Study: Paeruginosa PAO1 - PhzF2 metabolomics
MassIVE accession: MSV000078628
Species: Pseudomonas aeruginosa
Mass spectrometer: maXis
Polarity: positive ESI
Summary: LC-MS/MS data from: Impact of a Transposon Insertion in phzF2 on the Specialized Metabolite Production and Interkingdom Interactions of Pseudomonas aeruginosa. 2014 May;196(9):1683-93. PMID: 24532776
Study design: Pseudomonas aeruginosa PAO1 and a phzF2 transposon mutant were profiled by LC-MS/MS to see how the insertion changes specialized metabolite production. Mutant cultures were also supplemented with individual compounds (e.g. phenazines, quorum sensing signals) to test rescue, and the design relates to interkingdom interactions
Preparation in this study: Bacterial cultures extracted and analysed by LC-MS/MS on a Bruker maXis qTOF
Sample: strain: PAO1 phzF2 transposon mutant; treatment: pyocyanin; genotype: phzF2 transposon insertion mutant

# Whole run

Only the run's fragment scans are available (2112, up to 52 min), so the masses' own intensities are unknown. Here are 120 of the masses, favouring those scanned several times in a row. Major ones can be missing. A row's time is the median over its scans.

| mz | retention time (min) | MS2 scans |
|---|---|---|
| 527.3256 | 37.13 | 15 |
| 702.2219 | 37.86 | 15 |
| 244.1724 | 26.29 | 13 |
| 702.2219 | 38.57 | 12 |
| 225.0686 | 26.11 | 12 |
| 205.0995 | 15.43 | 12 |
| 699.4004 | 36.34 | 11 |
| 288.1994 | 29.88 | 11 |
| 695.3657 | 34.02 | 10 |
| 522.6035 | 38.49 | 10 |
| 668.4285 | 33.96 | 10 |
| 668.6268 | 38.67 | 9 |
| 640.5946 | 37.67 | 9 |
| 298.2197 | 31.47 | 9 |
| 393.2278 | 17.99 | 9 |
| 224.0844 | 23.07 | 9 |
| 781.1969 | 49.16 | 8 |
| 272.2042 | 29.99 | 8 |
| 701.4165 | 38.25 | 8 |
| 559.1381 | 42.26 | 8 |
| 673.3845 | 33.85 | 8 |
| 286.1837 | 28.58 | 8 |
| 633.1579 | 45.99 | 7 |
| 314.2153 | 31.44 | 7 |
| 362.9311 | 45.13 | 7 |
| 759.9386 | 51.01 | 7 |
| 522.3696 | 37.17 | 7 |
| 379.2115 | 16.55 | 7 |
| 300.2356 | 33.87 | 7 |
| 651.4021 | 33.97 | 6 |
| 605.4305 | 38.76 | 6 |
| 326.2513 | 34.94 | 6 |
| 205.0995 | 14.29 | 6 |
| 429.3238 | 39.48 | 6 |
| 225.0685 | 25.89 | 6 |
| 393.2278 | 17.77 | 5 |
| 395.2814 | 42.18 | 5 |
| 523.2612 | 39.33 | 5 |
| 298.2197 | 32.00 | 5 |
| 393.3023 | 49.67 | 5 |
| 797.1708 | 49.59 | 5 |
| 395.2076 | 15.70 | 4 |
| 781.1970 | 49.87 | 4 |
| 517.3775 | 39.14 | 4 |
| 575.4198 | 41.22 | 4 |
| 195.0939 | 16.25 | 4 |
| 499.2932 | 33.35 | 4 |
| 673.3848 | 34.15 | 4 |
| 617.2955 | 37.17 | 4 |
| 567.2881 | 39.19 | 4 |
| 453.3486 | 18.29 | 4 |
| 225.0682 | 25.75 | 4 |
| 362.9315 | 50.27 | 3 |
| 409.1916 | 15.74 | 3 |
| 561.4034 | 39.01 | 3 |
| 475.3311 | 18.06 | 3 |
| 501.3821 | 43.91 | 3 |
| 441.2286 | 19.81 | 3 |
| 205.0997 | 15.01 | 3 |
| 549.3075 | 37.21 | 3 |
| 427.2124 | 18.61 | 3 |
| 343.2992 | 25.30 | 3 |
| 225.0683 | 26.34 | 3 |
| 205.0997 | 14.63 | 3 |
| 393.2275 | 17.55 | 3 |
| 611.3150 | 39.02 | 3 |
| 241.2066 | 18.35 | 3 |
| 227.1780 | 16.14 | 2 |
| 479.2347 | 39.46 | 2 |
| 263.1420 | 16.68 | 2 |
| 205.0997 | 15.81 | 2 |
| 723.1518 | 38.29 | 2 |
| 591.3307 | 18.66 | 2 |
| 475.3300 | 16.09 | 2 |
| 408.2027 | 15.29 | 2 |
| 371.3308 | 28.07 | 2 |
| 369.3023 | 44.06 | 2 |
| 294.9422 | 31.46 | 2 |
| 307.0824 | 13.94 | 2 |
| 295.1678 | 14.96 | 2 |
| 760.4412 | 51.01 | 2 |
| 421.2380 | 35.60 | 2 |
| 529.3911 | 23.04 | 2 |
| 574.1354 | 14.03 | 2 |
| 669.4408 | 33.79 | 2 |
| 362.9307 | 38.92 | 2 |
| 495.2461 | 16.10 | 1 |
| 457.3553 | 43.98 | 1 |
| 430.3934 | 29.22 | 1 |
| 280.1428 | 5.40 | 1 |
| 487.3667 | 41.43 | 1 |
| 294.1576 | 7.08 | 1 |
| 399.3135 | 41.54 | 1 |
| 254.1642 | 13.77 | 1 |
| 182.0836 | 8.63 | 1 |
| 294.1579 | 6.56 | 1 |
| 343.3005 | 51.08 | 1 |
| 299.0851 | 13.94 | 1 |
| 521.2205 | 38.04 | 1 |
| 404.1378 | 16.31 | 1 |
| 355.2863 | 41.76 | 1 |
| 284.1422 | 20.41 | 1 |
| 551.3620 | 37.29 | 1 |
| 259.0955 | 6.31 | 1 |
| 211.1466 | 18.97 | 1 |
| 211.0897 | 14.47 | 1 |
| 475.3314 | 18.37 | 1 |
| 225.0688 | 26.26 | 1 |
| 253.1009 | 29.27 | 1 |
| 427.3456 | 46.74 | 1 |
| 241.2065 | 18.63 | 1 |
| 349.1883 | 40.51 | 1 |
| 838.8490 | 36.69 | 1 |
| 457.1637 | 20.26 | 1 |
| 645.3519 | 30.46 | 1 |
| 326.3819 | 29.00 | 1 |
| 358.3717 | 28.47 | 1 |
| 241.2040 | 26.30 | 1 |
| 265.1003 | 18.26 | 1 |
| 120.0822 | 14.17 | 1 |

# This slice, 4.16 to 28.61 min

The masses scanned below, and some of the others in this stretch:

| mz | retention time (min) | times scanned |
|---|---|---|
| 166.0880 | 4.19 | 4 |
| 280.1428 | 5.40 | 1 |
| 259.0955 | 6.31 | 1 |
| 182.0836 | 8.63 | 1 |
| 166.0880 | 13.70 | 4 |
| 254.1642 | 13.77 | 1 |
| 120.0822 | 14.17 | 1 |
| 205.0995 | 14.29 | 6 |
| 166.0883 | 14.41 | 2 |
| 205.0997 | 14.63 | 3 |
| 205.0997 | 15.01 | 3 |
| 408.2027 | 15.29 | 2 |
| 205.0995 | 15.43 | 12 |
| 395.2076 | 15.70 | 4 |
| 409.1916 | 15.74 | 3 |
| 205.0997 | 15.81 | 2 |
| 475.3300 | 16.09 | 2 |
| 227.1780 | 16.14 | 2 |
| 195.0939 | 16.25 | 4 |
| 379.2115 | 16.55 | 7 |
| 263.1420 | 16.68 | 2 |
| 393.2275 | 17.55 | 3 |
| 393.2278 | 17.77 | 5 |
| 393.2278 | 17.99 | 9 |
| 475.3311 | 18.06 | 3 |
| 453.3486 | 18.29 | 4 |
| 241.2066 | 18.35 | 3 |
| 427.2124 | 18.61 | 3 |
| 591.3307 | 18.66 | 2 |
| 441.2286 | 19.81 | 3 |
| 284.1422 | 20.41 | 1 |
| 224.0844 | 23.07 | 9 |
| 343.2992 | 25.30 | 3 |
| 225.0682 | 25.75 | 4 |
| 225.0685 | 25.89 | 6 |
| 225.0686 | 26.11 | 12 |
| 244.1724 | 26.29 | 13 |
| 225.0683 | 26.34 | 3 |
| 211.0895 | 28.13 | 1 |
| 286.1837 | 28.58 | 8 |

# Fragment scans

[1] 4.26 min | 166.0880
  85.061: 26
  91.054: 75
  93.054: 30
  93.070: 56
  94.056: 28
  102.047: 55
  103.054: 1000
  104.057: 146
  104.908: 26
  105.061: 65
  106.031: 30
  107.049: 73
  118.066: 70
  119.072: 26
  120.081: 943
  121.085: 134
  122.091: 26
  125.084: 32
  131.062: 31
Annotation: Level 3: C9H11NO2 | [M+H]+ | Phenylalanine or isomer | c1ccc(CC(N)C(=O)O)cc1.
Annotated peaks:
- 120.081 C8H10N+
- 118.066 C8H8N+
- 107.049 C7H7O+
- 103.054 C8H7+
- 93.070 C7H9+
- 91.054 C7H7+

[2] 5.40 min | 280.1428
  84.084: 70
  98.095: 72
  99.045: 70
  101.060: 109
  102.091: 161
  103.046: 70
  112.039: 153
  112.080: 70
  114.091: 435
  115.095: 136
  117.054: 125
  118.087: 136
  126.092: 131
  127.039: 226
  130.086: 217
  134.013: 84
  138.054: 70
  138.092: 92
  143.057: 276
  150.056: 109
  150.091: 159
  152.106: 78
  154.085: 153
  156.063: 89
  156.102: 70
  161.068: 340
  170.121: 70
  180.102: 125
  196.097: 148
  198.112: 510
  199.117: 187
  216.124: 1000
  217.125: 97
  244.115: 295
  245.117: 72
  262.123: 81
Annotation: Likely formula C11H21NO7 ([M+H]+, ion C11H22NO7+). Class: Carboxylic acids and derivatives.
Chance of each structure for C11H21NO7 [M+H]+:
- CC(C)C(NCC(=O)C(O)C(O)C(O)CO)C(=O)O (22%)
- N-(1-Deoxy-1-fructosyl)valine, CC(C)C(NCC1(O)OC(CO)C(O)C1O)C(=O)O (20%)
- N-(1-deoxy-fructopyranos-1-yl)-valine betaine, CC(C)C(NCC1(O)OCC(O)C(O)C1O)C(=O)O (19%)
- CC(C)C(NC(C=O)C(O)C(O)C(O)CO)C(=O)O (8%)
- other (31%)
Annotated peaks:
- 216.124 C10H18NO4+
- 198.112 C10H16NO3+
- 196.097 C10H14NO3+
- 180.102 C10H14NO2+
- 156.102 C8H14NO2+
- 152.106 C9H14NO+
- 150.091 C9H12NO+
- 150.056 C8H8NO2+
- 138.092 C8H12NO+
- 138.054 C7H8NO2+
- 130.086 C6H12NO2+
- 127.039 C6H7O3+
- 126.092 C7H12NO+
- 118.087 C5H12NO2+
- 117.054 C5H9O3+
- 114.091 C6H12NO+
- 112.039 C5H6NO2+
- 102.091 C5H12NO+
- 101.060 C5H9O2+
- 99.045 C5H7O2+
- 98.095 C6H12N+

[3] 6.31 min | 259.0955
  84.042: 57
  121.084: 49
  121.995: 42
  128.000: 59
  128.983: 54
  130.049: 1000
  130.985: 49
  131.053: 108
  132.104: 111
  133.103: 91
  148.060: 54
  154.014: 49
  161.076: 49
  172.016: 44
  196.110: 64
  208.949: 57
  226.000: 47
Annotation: Ion formula C10H15N2O6+; adduct and structure open.
Annotated peaks:
- 154.014 C6H4NO4+
- 148.060 C5H10NO4+
- 130.049 C5H8NO3+
- 128.983 C4HO5+

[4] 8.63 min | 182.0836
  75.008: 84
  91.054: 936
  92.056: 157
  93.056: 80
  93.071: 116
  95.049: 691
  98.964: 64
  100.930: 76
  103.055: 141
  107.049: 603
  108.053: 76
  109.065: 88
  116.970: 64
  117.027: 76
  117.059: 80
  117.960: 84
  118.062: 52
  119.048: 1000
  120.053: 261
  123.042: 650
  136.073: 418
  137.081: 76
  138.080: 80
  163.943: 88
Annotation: Ion formula C9H12NO3+; adduct and structure open. Class: Carboxylic acids and derivatives.
Annotated peaks:
- 119.048 C8H7O+
- 109.065 C7H9O+
- 107.049 C7H7O+
- 103.055 C8H7+
- 95.049 C6H7O+
- 93.071 C7H9+
- 91.054 C7H7+
- 75.008 C2H3O3+

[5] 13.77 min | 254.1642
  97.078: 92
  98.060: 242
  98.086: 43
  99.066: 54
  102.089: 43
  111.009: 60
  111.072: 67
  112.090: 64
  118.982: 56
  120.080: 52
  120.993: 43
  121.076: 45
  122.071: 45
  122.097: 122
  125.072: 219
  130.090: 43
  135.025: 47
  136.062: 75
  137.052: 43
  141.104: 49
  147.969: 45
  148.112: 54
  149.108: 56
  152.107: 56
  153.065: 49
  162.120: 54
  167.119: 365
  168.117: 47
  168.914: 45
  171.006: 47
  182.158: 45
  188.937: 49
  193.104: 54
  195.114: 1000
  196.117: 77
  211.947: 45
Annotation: Likely formula C11H19N5O2 ([M+H]+, ion C11H20N5O2+). Class: Carboxylic acids and derivatives.
Chance of each structure for C11H19N5O2 [M+H]+:
- Verpacamide A, NC(N)=NCCCC1NC(=O)C2CCCN2C1=O (53%)
- other (47%)
Annotated peaks:
- 195.114 C10H15N2O2+
- 167.119 C9H15N2O+
- 153.065 C7H9N2O2+
- 152.107 C9H14NO+
- 149.108 C9H13N2+
- 136.062 C5H6N5+
- 125.072 C6H9N2O+
- 122.097 C8H12N+
- 122.071 C6H8N3+
- 121.076 C7H9N2+
- 120.080 C8H10N+
- 98.060 C5H8NO+

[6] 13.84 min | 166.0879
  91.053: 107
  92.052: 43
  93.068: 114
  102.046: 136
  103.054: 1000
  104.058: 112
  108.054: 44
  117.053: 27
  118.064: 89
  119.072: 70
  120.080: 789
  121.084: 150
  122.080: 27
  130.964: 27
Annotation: Likely formula C9H11NO2 ([M+H]+, ion C9H12NO2+).
Chance of each structure for C9H11NO2 [M+H]+:
- Phenylalanine, NC(Cc1ccccc1)C(=O)O (33%)
- other (67%)
Annotated peaks:
- 120.080 C8H10N+
- 118.064 C8H8N+
- 103.054 C8H7+
- 91.053 C7H7+

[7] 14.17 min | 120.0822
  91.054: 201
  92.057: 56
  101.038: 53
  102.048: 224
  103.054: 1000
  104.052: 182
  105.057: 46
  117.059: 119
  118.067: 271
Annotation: Ion formula C8H10N+; adduct and structure open.
Annotated peaks:
- 103.054 C8H7+
- 91.054 C7H7+

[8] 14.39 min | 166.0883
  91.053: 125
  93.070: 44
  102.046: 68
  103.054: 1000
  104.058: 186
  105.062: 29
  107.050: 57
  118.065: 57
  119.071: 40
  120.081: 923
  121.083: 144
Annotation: Likely formula C9H11NO2 ([M+H]+, ion C9H12NO2+).
Chance of each structure for C9H11NO2 [M+H]+:
- Phenylalanine, NC(Cc1ccccc1)C(=O)O (33%)
- other (67%)
Annotated peaks:
- 120.081 C8H10N+
- 118.065 C8H8N+
- 107.050 C7H7O+
- 103.054 C8H7+
- 93.070 C7H9+
- 91.053 C7H7+

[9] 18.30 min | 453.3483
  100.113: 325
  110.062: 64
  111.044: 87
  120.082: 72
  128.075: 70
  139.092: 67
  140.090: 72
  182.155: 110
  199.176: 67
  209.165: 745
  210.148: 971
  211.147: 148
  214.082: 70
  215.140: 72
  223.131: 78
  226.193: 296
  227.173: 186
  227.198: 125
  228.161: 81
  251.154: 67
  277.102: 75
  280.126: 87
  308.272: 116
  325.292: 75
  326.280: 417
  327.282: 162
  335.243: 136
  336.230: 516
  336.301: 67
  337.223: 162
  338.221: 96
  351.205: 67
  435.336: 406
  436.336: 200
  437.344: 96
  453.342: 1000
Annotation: Ion formula C24H45N4O4+; adduct and structure open. Class: Lactams.
Annotated peaks:
- 453.342 C24H45N4O4+ (precursor)
- 435.336 C24H43N4O3+
- 337.223 C17H29N4O3+
- 336.301 C20H38N3O+
- 336.230 C18H30N3O3+
- 335.243 C18H31N4O2+
- 326.280 C18H36N3O2+
- 308.272 C18H34N3O+
- 228.161 C12H22NO3+
- 227.173 C12H23N2O2+
- 226.193 C12H24N3O+
- 215.140 C10H19N2O3+
- 214.082 C8H12N3O4+
- 211.147 C16H19+
- 210.148 C12H20NO2+
- 209.165 C12H21N2O+
- 182.155 C11H20NO+
- 120.082 C8H10N+
- 111.044 C6H7O2+
- 100.113 C6H14N+

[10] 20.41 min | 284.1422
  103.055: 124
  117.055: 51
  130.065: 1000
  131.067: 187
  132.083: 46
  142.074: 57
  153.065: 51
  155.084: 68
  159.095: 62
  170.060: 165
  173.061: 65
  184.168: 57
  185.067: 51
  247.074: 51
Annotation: [M+H]+ of C16H17N3O2: cyclo(L-Trp-L-Pro), O=C1NC(Cc2c[nH]c3ccccc23)C(=O)N2CCCC12, or an isomer much like it. Class: Carboxylic acids and derivatives.
Annotated peaks:
- 173.061 C11H9O2+
- 170.060 C11H8NO+
- 153.065 C7H9N2O2+
- 130.065 C9H8N+
- 103.055 C8H7+

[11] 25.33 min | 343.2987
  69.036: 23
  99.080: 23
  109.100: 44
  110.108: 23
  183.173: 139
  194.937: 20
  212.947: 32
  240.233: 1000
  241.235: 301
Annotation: Ion formula C19H39N2O3+; adduct and structure open. Class: Carboxylic acids and derivatives.
Annotated peaks:
- 240.233 C15H30NO+
- 183.173 C12H23O+
- 109.100 C8H13+

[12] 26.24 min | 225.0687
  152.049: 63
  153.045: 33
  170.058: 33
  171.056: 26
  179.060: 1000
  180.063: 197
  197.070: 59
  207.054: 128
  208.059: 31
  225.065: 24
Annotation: Best structure, with high confidence: phenazine-1-carboxylic acid, O=C(O)c1cccc2nc3ccccc3nc12 (C13H8N2O2, [M+H]+).
Chance of each structure for C13H8N2O2 [M+H]+:
- phenazine-1-carboxylic acid, O=C(O)c1cccc2nc3ccccc3nc12 (97%)
- other (3%)
Annotated peaks:
- 225.065 C13H9N2O2+ (precursor)
- 207.054 C13H7N2O+
- 197.070 C12H9N2O+
- 179.060 C12H7N2+
- 152.049 C11H6N+

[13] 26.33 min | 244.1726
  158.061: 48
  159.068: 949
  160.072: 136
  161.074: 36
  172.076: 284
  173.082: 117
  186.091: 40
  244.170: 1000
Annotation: Best structure, with high confidence: HHQ, CCCCCCCc1cc(=O)c2ccccc2[nH]1 (C16H21NO, [M+H]+). Class: Quinolines and derivatives.
Chance of each structure for C16H21NO [M+H]+:
- HHQ, CCCCCCCc1cc(=O)c2ccccc2[nH]1 (100%)
- other (0%)
Annotated peaks:
- 244.170 C16H22NO+ (precursor)
- 186.091 C12H12NO+
- 172.076 C11H10NO+
- 158.061 C10H8NO+

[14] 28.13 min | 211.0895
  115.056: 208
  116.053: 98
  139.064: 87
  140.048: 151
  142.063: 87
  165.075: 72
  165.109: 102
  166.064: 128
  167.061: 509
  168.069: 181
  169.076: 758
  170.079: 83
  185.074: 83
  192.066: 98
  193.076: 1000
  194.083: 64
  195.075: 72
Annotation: Best structure, with high confidence: 1-acetyl beta carboline, CC(=O)c1nccc2c1[nH]c1ccccc12 (C13H10N2O, [M+H]+). Class: Harmala alkaloids.
Chance of each structure for C13H10N2O [M+H]+:
- 1-acetyl beta carboline, CC(=O)c1nccc2c1[nH]c1ccccc12 (92%)
- other (8%)
Annotated peaks:
- 193.076 C13H9N2+
- 169.076 C11H9N2+
- 167.061 C11H7N2+
- 166.064 C12H8N+
- 140.048 C10H6N+
- 115.056 C9H7+

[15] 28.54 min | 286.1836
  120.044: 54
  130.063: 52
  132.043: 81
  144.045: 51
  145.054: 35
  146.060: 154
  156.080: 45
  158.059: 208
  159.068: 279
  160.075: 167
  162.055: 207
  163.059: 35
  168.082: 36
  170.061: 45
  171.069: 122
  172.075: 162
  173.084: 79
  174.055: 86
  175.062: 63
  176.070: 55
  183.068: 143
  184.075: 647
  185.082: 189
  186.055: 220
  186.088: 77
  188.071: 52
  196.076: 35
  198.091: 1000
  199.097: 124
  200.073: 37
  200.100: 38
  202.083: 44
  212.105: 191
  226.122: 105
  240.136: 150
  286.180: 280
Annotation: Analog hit: a known compound | CCCCCCC=CCc1c(C)c(O)c2ccccc2[n+]1[O-] | [M+H]+ | delta -14.0157 | -CH2. (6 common, 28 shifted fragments) Ion C18H24NO2+, neutral C18H23NO2. Likely change: one CH2 fewer (demethylated form or lower homolog). The formula is firmer than the structure.
Annotated peaks:
- 286.180 C18H24NO2+ (precursor)
- 240.136 C16H18NO+
- 226.122 C15H16NO+
- 212.105 C14H14NO+
- 198.091 C13H12NO+
- 188.071 C11H10NO2+
- 186.055 C11H8NO2+
- 184.075 C12H10NO+
- 176.070 C10H10NO2+
- 174.055 C10H8NO2+
- 172.075 C11H10NO+
- 170.061 C11H8NO+
- 162.055 C9H8NO2+
- 160.075 C10H10NO+
- 158.059 C10H8NO+
- 146.060 C9H8NO+
- 144.045 C9H6NO+

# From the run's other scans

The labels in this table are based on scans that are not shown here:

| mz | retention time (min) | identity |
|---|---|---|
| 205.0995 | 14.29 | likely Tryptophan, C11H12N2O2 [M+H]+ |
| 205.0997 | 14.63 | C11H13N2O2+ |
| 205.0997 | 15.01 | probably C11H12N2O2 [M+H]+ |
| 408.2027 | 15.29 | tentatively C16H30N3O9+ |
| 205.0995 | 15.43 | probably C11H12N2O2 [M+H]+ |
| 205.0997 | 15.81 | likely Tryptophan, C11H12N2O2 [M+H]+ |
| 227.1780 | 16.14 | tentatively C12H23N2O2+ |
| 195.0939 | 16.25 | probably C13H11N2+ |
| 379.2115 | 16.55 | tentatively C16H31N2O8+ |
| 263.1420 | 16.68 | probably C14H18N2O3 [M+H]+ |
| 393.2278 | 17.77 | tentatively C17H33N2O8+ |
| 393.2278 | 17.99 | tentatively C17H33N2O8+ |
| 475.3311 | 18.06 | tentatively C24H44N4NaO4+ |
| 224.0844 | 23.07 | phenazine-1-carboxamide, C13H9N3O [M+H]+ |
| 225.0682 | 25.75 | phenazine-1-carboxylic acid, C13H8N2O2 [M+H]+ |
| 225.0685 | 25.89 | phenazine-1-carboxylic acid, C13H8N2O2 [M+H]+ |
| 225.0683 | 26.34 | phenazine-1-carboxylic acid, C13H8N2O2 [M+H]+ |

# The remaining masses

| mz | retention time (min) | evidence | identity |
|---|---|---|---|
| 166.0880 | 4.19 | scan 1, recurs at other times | tentatively Phenylalanine or an isomer, C9H11NO2 [M+H]+ (perhaps background, or a peak's tail) |
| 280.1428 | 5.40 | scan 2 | probably C11H21NO7 [M+H]+ |
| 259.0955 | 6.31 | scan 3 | C10H15N2O6+ |
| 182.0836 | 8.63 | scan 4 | C9H12NO3+ |
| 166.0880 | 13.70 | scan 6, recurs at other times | probably C9H11NO2 [M+H]+ (perhaps background, or a peak's tail) |
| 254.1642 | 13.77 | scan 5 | probably C11H19N5O2 [M+H]+ |
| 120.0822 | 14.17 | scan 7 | C8H10N+ |
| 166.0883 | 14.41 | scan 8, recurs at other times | probably C9H11NO2 [M+H]+ (perhaps background, or a peak's tail) |
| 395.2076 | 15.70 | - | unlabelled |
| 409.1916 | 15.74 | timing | probably [2M+H]+ of the molecule that gives 205.0997 (likely Tryptophan) |
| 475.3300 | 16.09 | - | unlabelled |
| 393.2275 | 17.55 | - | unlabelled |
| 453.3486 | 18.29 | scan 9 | C24H45N4O4+ |
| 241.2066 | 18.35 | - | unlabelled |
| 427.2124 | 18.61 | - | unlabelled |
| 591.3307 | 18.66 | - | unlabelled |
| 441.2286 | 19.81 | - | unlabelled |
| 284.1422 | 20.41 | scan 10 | cyclo(L-Trp-L-Pro) or an isomer, C16H17N3O2 [M+H]+ |
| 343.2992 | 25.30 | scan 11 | C19H39N2O3+ |
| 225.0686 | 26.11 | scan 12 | phenazine-1-carboxylic acid, C13H8N2O2 [M+H]+ |
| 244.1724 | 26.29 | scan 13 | HHQ, C16H21NO [M+H]+ |
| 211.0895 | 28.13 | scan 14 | 1-acetyl beta carboline, C13H10N2O [M+H]+ |
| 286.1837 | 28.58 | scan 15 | probably C18H23NO2 [M+H]+ |

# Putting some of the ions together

- At 15.81 min, 2 masses probably come from one molecule, likely Tryptophan (C11H12N2O2): 205.0997 [M+H]+ and 409.1916 [2M+H]+.